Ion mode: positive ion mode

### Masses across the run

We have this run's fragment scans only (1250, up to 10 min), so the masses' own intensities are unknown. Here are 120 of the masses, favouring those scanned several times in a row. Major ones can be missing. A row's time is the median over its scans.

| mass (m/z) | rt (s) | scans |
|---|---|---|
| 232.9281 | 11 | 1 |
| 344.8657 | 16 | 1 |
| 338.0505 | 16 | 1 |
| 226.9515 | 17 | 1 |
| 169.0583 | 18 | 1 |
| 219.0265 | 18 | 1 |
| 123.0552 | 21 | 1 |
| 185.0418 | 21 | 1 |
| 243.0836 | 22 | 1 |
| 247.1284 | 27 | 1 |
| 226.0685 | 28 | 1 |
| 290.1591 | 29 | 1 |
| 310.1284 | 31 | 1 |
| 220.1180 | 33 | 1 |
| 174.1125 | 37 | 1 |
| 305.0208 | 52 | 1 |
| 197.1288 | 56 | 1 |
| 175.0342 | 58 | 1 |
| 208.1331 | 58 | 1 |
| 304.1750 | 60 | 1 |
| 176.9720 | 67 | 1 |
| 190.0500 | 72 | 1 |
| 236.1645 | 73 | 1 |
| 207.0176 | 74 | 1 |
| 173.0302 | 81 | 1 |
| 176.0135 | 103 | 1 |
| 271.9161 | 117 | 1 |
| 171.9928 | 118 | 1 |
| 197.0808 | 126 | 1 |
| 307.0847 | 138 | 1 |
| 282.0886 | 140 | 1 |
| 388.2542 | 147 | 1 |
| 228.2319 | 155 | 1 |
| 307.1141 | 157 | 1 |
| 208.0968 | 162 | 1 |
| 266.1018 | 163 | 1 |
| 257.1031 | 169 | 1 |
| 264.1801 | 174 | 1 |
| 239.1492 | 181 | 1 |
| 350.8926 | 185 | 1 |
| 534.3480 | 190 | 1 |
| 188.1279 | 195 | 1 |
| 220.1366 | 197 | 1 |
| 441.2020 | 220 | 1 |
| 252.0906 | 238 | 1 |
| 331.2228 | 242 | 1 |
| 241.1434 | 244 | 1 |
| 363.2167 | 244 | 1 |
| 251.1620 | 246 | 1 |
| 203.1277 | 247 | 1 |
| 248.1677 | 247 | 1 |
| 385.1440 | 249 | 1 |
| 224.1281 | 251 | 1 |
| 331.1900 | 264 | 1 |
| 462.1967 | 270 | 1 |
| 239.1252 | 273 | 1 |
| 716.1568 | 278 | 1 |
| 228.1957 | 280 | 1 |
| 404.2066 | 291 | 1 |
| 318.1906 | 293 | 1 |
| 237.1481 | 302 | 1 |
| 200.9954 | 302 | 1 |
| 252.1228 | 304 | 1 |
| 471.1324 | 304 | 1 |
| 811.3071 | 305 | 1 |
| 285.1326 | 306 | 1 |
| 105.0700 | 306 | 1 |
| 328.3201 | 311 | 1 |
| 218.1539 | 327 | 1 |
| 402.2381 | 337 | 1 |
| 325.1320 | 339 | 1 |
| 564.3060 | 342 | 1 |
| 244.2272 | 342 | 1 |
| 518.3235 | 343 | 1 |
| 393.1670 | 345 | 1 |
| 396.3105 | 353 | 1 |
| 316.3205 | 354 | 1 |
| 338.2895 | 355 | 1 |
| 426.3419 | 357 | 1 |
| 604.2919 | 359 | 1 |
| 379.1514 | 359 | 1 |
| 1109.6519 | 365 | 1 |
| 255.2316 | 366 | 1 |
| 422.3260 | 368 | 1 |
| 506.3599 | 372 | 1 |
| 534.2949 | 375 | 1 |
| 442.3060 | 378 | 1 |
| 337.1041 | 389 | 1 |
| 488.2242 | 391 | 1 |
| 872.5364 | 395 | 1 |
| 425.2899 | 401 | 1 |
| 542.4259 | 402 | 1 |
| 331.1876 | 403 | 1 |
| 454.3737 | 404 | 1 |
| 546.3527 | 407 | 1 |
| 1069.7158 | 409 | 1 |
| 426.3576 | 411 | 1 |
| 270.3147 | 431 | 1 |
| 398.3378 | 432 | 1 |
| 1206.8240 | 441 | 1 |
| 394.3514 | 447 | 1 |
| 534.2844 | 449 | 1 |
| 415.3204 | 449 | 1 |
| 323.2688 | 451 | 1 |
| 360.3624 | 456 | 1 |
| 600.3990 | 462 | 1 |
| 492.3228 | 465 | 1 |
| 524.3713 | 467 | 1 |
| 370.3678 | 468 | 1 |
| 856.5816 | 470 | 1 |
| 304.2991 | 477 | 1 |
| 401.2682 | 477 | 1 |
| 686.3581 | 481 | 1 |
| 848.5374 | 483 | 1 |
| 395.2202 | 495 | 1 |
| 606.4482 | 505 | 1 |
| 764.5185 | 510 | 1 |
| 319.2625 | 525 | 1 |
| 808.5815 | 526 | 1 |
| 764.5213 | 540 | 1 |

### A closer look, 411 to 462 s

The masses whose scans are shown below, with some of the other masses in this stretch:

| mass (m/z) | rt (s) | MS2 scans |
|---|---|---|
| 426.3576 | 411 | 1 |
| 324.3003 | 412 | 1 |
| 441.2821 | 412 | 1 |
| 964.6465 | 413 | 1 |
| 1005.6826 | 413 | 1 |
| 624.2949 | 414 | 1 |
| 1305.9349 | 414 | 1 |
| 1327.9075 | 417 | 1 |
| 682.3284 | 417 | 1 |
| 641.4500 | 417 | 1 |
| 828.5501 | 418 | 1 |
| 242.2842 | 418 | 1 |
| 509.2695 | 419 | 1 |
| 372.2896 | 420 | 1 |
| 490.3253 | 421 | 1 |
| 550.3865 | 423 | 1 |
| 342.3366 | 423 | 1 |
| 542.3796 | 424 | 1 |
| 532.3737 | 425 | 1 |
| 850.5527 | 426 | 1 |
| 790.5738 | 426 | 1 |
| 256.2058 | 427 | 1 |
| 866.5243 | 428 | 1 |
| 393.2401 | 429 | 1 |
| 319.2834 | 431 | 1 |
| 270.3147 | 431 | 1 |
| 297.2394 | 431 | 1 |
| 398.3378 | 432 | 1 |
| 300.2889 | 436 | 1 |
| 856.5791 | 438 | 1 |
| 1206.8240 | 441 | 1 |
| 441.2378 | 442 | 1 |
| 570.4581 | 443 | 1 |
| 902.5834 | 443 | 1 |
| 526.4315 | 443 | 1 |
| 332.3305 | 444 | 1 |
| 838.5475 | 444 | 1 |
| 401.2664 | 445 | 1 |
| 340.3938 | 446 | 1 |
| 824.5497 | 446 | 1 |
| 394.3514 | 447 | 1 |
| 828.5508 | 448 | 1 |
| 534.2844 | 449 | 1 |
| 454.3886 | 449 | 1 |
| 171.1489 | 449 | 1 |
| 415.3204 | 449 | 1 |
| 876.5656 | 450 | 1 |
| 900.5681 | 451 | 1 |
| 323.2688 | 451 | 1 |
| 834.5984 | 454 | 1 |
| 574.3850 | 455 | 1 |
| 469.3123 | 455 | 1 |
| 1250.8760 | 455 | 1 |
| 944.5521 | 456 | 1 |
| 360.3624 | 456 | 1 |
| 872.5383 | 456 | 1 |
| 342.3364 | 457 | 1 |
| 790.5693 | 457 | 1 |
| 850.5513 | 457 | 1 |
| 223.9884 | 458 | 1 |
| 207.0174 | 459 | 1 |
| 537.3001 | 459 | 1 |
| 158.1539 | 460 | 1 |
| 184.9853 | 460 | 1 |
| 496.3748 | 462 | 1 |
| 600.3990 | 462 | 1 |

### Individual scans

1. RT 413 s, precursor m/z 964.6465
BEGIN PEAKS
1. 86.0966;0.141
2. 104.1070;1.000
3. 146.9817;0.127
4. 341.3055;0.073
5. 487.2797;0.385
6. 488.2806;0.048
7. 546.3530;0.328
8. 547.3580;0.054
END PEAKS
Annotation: Ion formula probably C46H97N2O14P2+. What was isolated is the M+1 isotope of that ion.

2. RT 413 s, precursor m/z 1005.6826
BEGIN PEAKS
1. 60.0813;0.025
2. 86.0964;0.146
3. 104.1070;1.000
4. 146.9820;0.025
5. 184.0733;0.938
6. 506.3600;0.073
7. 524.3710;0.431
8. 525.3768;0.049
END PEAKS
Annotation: Low-mass fragments fit 104.1070 C5H14NO+, 86.0964 C5H12N+. Often a marker: 104.1070 (choline); isomers are possible.

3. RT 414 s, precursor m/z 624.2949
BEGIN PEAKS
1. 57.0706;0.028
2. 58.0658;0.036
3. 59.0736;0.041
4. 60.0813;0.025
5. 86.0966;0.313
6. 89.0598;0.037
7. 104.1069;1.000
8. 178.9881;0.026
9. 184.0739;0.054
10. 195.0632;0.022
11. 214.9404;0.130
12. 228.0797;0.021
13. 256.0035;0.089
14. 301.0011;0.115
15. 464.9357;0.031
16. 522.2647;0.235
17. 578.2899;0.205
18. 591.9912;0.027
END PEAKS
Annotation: Precursor loses CH2O2 to 578.2899. Low-mass fragments fit 104.1069 C5H14NO+, 86.0966 C5H12N+. Often a marker: 104.1069 (choline); isomers are possible.

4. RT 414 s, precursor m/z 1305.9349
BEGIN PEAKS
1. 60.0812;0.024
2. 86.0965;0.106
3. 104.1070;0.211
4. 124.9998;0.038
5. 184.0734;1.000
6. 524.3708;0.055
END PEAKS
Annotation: Low-mass fragments fit 104.1070 C5H14NO+, 86.0965 C5H12N+. Often a marker: 104.1070 (choline); isomers are possible.

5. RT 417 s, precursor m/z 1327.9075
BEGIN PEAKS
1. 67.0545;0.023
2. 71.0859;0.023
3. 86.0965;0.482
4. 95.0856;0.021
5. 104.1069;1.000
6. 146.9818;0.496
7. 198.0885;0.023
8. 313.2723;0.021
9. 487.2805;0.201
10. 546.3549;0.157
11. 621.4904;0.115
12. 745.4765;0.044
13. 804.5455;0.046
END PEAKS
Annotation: Low-mass fragments fit 104.1069 C5H14NO+, 86.0965 C5H12N+. Often a marker: 104.1069 (choline), 86.0965 (leucine or isoleucine immonium); isomers are possible.

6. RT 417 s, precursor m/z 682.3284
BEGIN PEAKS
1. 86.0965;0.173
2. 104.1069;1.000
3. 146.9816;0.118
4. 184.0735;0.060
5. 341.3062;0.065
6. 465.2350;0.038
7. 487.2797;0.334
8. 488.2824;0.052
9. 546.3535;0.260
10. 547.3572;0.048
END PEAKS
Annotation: Low-mass fragments fit 104.1069 C5H14NO+, 86.0965 C5H12N+. Often a marker: 104.1069 (choline); isomers are possible.

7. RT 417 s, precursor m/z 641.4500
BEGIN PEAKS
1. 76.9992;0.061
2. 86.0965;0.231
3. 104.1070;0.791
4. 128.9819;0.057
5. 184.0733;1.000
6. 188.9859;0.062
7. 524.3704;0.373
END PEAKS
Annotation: A weak lead: PC 23:0;O, C31H62NO9P, [M+NH4]+.
Fragment ions:
86.0965 C5H12N+
104.1070 C5H14NO+
128.9819 C4HO5+
184.0733 C5H15NO4P+
524.3704 C26H55NO7P+ (C5H11NO2 lost)

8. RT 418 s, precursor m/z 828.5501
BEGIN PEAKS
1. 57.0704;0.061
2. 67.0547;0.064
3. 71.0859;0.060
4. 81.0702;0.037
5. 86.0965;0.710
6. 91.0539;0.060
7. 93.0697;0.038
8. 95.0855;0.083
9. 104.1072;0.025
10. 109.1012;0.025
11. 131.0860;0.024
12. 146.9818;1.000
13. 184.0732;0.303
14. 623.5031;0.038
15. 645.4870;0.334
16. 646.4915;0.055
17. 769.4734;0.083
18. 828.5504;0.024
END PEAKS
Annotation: Likely formula C46H80NO8P ([M+Na]+, ion C46H80NNaO8P+). Class: Glycerophospholipids.
Fragment ions:
57.0704 C4H9+
67.0547 C5H7+
71.0859 C5H11+
86.0965 C5H12N+
91.0539 C7H7+
95.0855 C7H11+
146.9818 C2H5NaO4P+
828.5504 C46H80NNaO8P+ (precursor)

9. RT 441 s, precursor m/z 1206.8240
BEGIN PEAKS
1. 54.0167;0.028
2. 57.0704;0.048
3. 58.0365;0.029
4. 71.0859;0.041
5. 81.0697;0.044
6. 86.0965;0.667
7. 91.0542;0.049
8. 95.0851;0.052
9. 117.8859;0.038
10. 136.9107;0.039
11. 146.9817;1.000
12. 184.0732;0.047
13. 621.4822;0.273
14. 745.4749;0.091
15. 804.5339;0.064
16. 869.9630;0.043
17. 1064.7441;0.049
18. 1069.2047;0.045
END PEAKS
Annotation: Low-mass fragments fit 95.0851 C7H11+, 86.0965 C5H12N+.

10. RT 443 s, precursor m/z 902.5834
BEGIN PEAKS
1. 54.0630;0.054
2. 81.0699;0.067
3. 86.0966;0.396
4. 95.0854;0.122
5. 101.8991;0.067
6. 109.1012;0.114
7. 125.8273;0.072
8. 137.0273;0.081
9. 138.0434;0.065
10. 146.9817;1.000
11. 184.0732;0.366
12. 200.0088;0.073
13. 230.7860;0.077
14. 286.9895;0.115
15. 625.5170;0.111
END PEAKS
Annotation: Low-mass fragments fit 109.1012 C8H13+, 95.0854 C7H11+, 86.0966 C5H12N+, 81.0699 C6H9+.

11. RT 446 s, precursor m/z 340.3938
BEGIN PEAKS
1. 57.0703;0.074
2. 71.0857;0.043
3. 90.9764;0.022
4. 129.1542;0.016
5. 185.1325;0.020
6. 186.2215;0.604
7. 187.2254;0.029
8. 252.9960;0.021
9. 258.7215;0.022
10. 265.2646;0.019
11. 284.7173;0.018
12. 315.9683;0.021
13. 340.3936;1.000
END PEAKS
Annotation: The ion is C23H50N+.
Fragment ions:
57.0703 C4H9+
71.0857 C5H11+
186.2215 C12H28N+ (C11H22 lost)
340.3936 C23H50N+ (precursor)

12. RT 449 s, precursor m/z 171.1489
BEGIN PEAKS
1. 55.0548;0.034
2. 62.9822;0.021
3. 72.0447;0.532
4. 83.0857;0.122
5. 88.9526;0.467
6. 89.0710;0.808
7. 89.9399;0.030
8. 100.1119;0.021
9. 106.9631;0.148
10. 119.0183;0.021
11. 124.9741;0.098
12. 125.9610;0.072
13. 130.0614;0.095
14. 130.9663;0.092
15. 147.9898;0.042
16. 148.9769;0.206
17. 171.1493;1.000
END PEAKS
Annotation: Likely formula C9H18N2O ([M+H]+, ion C9H19N2O+).
Structure candidates for C9H18N2O [M+H]+, most likely first:
3-Cyclohexyl-1,1-dimethylurea, CN(C)C(=O)NC1CCCCC1 0.32
1-Cyclohexyl-3-ethylurea, CCNC(=O)NC1CCCCC1 0.04
not listed 0.64
Fragment ions:
55.0548 C4H7+ (C5H12N2O lost)
72.0447 C3H6NO+ (C6H13N lost)
83.0857 C6H11+ (C3H8N2O lost)
89.0710 C3H9N2O+ (C6H10 lost)
171.1493 C9H19N2O+ (precursor)

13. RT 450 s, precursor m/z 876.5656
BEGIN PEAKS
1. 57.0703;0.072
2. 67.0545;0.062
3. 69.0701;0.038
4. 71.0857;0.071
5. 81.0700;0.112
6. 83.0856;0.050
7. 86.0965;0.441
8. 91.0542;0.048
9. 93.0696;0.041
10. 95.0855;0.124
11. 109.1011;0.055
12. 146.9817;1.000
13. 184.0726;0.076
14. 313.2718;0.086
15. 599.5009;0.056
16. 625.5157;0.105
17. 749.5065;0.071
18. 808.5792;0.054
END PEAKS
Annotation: Low-mass fragments fit 109.1011 C8H13+, 95.0855 C7H11+, 86.0965 C5H12N+, 81.0700 C6H9+, 71.0857 C5H11+, 67.0545 C5H7+, 57.0703 C4H9+.

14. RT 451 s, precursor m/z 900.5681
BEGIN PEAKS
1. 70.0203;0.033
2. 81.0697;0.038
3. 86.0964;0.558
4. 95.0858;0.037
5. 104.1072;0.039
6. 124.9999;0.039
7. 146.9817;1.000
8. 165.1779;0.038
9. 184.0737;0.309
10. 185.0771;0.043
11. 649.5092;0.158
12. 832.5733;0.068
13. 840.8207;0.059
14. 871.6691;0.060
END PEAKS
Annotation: Ion formula probably C49H84NNaO10P+. Another ion of the same compound would help confirm this.
Fragment ions:
86.0964 C5H12N+
146.9817 C2H5NaO4P+

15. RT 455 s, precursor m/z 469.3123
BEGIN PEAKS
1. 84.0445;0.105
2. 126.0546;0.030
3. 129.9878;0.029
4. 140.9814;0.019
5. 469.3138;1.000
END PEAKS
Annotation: Ion formula probably C24H46NaO7+. Another ion of the same compound would help confirm this.

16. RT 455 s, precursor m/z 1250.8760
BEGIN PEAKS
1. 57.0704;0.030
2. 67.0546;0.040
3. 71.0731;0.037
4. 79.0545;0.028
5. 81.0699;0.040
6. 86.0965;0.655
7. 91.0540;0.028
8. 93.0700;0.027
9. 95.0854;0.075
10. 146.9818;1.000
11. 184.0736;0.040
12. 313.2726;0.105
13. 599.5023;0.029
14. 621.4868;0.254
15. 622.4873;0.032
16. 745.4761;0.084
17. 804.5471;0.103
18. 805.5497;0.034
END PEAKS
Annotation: Low-mass fragments fit 95.0854 C7H11+, 86.0965 C5H12N+.

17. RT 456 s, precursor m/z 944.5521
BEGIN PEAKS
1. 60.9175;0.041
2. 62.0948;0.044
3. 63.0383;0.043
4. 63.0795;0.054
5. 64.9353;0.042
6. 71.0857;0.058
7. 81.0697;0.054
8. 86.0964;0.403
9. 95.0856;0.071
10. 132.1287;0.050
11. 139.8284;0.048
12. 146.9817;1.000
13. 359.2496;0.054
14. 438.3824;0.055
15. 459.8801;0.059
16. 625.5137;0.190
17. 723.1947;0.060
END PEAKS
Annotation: Low-mass fragments fit 95.0856 C7H11+, 86.0964 C5H12N+, 81.0697 C6H9+, 71.0857 C5H11+. Often a marker: 86.0964 (leucine or isoleucine immonium); isomers are possible.

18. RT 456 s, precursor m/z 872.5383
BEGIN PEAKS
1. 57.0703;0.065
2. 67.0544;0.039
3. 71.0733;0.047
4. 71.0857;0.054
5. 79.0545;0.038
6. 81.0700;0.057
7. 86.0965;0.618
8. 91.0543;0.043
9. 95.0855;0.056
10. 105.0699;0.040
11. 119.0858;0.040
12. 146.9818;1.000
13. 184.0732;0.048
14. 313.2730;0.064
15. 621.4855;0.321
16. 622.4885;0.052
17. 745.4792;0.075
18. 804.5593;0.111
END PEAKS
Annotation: Low-mass fragments fit 95.0855 C7H11+, 86.0965 C5H12N+, 81.0700 C6H9+, 71.0857 C5H11+, 57.0703 C4H9+.

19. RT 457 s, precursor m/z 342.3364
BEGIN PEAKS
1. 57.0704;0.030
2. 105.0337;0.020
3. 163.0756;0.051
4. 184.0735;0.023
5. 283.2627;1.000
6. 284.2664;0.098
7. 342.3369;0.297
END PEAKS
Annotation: Tentatively hexadecanoylcholine, CCCCCCCCCCCCCCCC(=O)OCC[N+](C)(C)C or a related isomer (C21H44NO2, [M]+). Class: Organonitrogen compounds.
Fragment ions:
283.2627 C18H35O2+ (C3H9N lost)
342.3369 C21H44NO2+ (precursor)

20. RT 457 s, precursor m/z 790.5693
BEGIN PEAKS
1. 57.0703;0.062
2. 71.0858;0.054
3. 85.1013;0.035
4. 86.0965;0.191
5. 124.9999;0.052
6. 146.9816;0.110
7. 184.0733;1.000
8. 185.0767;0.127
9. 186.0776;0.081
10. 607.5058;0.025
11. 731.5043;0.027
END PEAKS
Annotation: Ion formula probably C44H82NNaO7P+.
Fragment ions:
57.0703 C4H9+
71.0858 C5H11+
86.0965 C5H12N+
146.9816 C2H5NaO4P+

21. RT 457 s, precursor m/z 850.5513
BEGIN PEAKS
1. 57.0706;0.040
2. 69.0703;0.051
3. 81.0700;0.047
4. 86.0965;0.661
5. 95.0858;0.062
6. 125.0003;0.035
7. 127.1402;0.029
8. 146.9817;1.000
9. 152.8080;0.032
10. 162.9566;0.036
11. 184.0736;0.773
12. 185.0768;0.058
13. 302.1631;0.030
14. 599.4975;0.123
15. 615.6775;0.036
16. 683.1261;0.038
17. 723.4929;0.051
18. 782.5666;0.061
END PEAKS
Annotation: Low-mass fragments fit 95.0858 C7H11+, 86.0965 C5H12N+, 69.0703 C5H9+.

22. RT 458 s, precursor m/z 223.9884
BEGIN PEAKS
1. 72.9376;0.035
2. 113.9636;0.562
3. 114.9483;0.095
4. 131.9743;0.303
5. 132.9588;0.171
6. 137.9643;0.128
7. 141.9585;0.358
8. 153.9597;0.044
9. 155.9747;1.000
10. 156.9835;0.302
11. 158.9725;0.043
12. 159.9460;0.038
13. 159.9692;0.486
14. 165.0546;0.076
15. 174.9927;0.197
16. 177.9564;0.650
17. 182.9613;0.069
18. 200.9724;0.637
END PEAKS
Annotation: Likely inorganic or metal-containing ion.

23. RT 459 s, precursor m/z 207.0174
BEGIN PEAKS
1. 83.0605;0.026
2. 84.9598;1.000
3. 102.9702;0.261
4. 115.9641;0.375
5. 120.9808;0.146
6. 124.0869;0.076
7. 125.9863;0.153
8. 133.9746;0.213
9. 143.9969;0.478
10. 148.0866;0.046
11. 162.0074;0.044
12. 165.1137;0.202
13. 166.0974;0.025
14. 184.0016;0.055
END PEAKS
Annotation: Likely inorganic or metal-containing ion.

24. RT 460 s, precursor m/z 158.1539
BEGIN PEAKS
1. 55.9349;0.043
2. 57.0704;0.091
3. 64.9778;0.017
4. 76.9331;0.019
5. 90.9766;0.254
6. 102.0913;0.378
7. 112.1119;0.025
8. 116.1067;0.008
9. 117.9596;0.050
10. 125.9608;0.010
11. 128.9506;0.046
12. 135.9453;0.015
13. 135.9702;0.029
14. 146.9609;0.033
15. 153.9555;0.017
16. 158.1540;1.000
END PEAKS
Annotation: Likely formula C9H19NO ([M+H]+, ion C9H20NO+).
Fragment ions:
57.0704 C4H9+ (C5H11NO lost)
102.0913 C5H12NO+ (C4H8 lost)
112.1119 C7H14N+ (C2H6O lost)
158.1540 C9H20NO+ (precursor)

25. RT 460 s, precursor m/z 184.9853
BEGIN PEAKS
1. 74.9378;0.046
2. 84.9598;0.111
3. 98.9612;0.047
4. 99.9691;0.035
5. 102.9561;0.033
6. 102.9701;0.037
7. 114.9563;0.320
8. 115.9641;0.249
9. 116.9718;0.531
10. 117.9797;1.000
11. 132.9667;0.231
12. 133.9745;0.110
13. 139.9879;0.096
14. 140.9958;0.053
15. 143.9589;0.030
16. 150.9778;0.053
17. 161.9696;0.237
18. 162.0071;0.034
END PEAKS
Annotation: Likely inorganic or metal-containing ion.

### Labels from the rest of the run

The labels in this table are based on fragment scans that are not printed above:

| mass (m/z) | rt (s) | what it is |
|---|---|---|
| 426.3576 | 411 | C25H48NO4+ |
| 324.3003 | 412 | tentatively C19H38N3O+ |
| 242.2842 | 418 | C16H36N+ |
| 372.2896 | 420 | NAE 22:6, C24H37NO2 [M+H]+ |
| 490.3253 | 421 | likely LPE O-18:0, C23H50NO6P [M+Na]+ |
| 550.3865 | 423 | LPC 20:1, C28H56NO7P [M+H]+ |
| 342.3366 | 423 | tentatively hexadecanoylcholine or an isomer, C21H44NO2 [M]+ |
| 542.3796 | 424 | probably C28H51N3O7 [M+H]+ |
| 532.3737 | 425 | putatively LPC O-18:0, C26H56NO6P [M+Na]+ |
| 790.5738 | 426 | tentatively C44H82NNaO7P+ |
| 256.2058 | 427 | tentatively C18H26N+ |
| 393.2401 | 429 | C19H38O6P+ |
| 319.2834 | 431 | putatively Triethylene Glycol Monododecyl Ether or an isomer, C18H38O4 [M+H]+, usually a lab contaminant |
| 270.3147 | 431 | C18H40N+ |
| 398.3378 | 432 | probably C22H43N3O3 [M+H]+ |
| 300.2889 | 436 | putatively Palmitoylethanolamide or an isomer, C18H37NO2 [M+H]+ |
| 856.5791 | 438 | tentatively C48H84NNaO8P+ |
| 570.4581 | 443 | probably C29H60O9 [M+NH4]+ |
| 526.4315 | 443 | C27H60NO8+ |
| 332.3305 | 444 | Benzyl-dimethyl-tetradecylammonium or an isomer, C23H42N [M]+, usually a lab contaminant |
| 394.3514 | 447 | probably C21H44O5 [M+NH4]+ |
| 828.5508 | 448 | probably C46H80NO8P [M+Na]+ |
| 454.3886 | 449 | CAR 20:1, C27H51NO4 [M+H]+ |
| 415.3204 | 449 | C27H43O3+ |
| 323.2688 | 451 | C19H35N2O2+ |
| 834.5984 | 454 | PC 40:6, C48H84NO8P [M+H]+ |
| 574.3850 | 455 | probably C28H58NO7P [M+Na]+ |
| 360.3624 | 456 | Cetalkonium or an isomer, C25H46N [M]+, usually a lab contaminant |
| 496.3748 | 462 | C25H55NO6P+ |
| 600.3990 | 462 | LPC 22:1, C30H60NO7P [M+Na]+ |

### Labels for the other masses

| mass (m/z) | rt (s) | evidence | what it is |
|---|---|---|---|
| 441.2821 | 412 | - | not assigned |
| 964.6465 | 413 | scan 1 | perhaps an isotope peak of C46H97N2O14P2+ |
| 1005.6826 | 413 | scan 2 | not assigned |
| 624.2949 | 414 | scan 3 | not assigned |
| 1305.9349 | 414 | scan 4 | not assigned |
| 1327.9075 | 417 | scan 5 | not assigned |
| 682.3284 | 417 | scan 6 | not assigned |
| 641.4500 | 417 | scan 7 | tentatively PC 23:0;O, C31H62NO9P [M+NH4]+ |
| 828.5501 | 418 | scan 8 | probably C46H80NO8P [M+Na]+ |
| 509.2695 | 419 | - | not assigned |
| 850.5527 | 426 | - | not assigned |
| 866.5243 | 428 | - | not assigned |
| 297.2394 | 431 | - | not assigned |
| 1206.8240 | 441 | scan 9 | not assigned |
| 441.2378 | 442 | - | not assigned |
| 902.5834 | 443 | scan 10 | not assigned |
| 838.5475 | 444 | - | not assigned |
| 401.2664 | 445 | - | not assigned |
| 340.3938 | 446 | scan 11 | C23H50N+ |
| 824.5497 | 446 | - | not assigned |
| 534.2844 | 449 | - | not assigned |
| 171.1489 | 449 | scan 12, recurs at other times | probably C9H18N2O [M+H]+ (perhaps background, or a peak's tail) |
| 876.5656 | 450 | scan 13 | not assigned |
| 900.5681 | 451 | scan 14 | tentatively C49H84NNaO10P+ |
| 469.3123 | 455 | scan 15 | tentatively C24H46NaO7+ |
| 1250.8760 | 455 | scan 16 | not assigned |
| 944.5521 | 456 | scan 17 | not assigned |
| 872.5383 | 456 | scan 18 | not assigned |
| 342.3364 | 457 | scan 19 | tentatively hexadecanoylcholine or an isomer, C21H44NO2 [M]+ |
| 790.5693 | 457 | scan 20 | tentatively C44H82NNaO7P+ |
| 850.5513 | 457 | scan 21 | not assigned |
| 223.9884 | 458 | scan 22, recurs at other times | probably an inorganic or metal-containing ion (perhaps background, or a peak's tail) |
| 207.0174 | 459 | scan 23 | probably an inorganic or metal-containing ion |
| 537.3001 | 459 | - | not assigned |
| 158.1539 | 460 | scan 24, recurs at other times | probably C9H19NO [M+H]+ (perhaps background, or a peak's tail) |
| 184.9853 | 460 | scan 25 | probably an inorganic or metal-containing ion |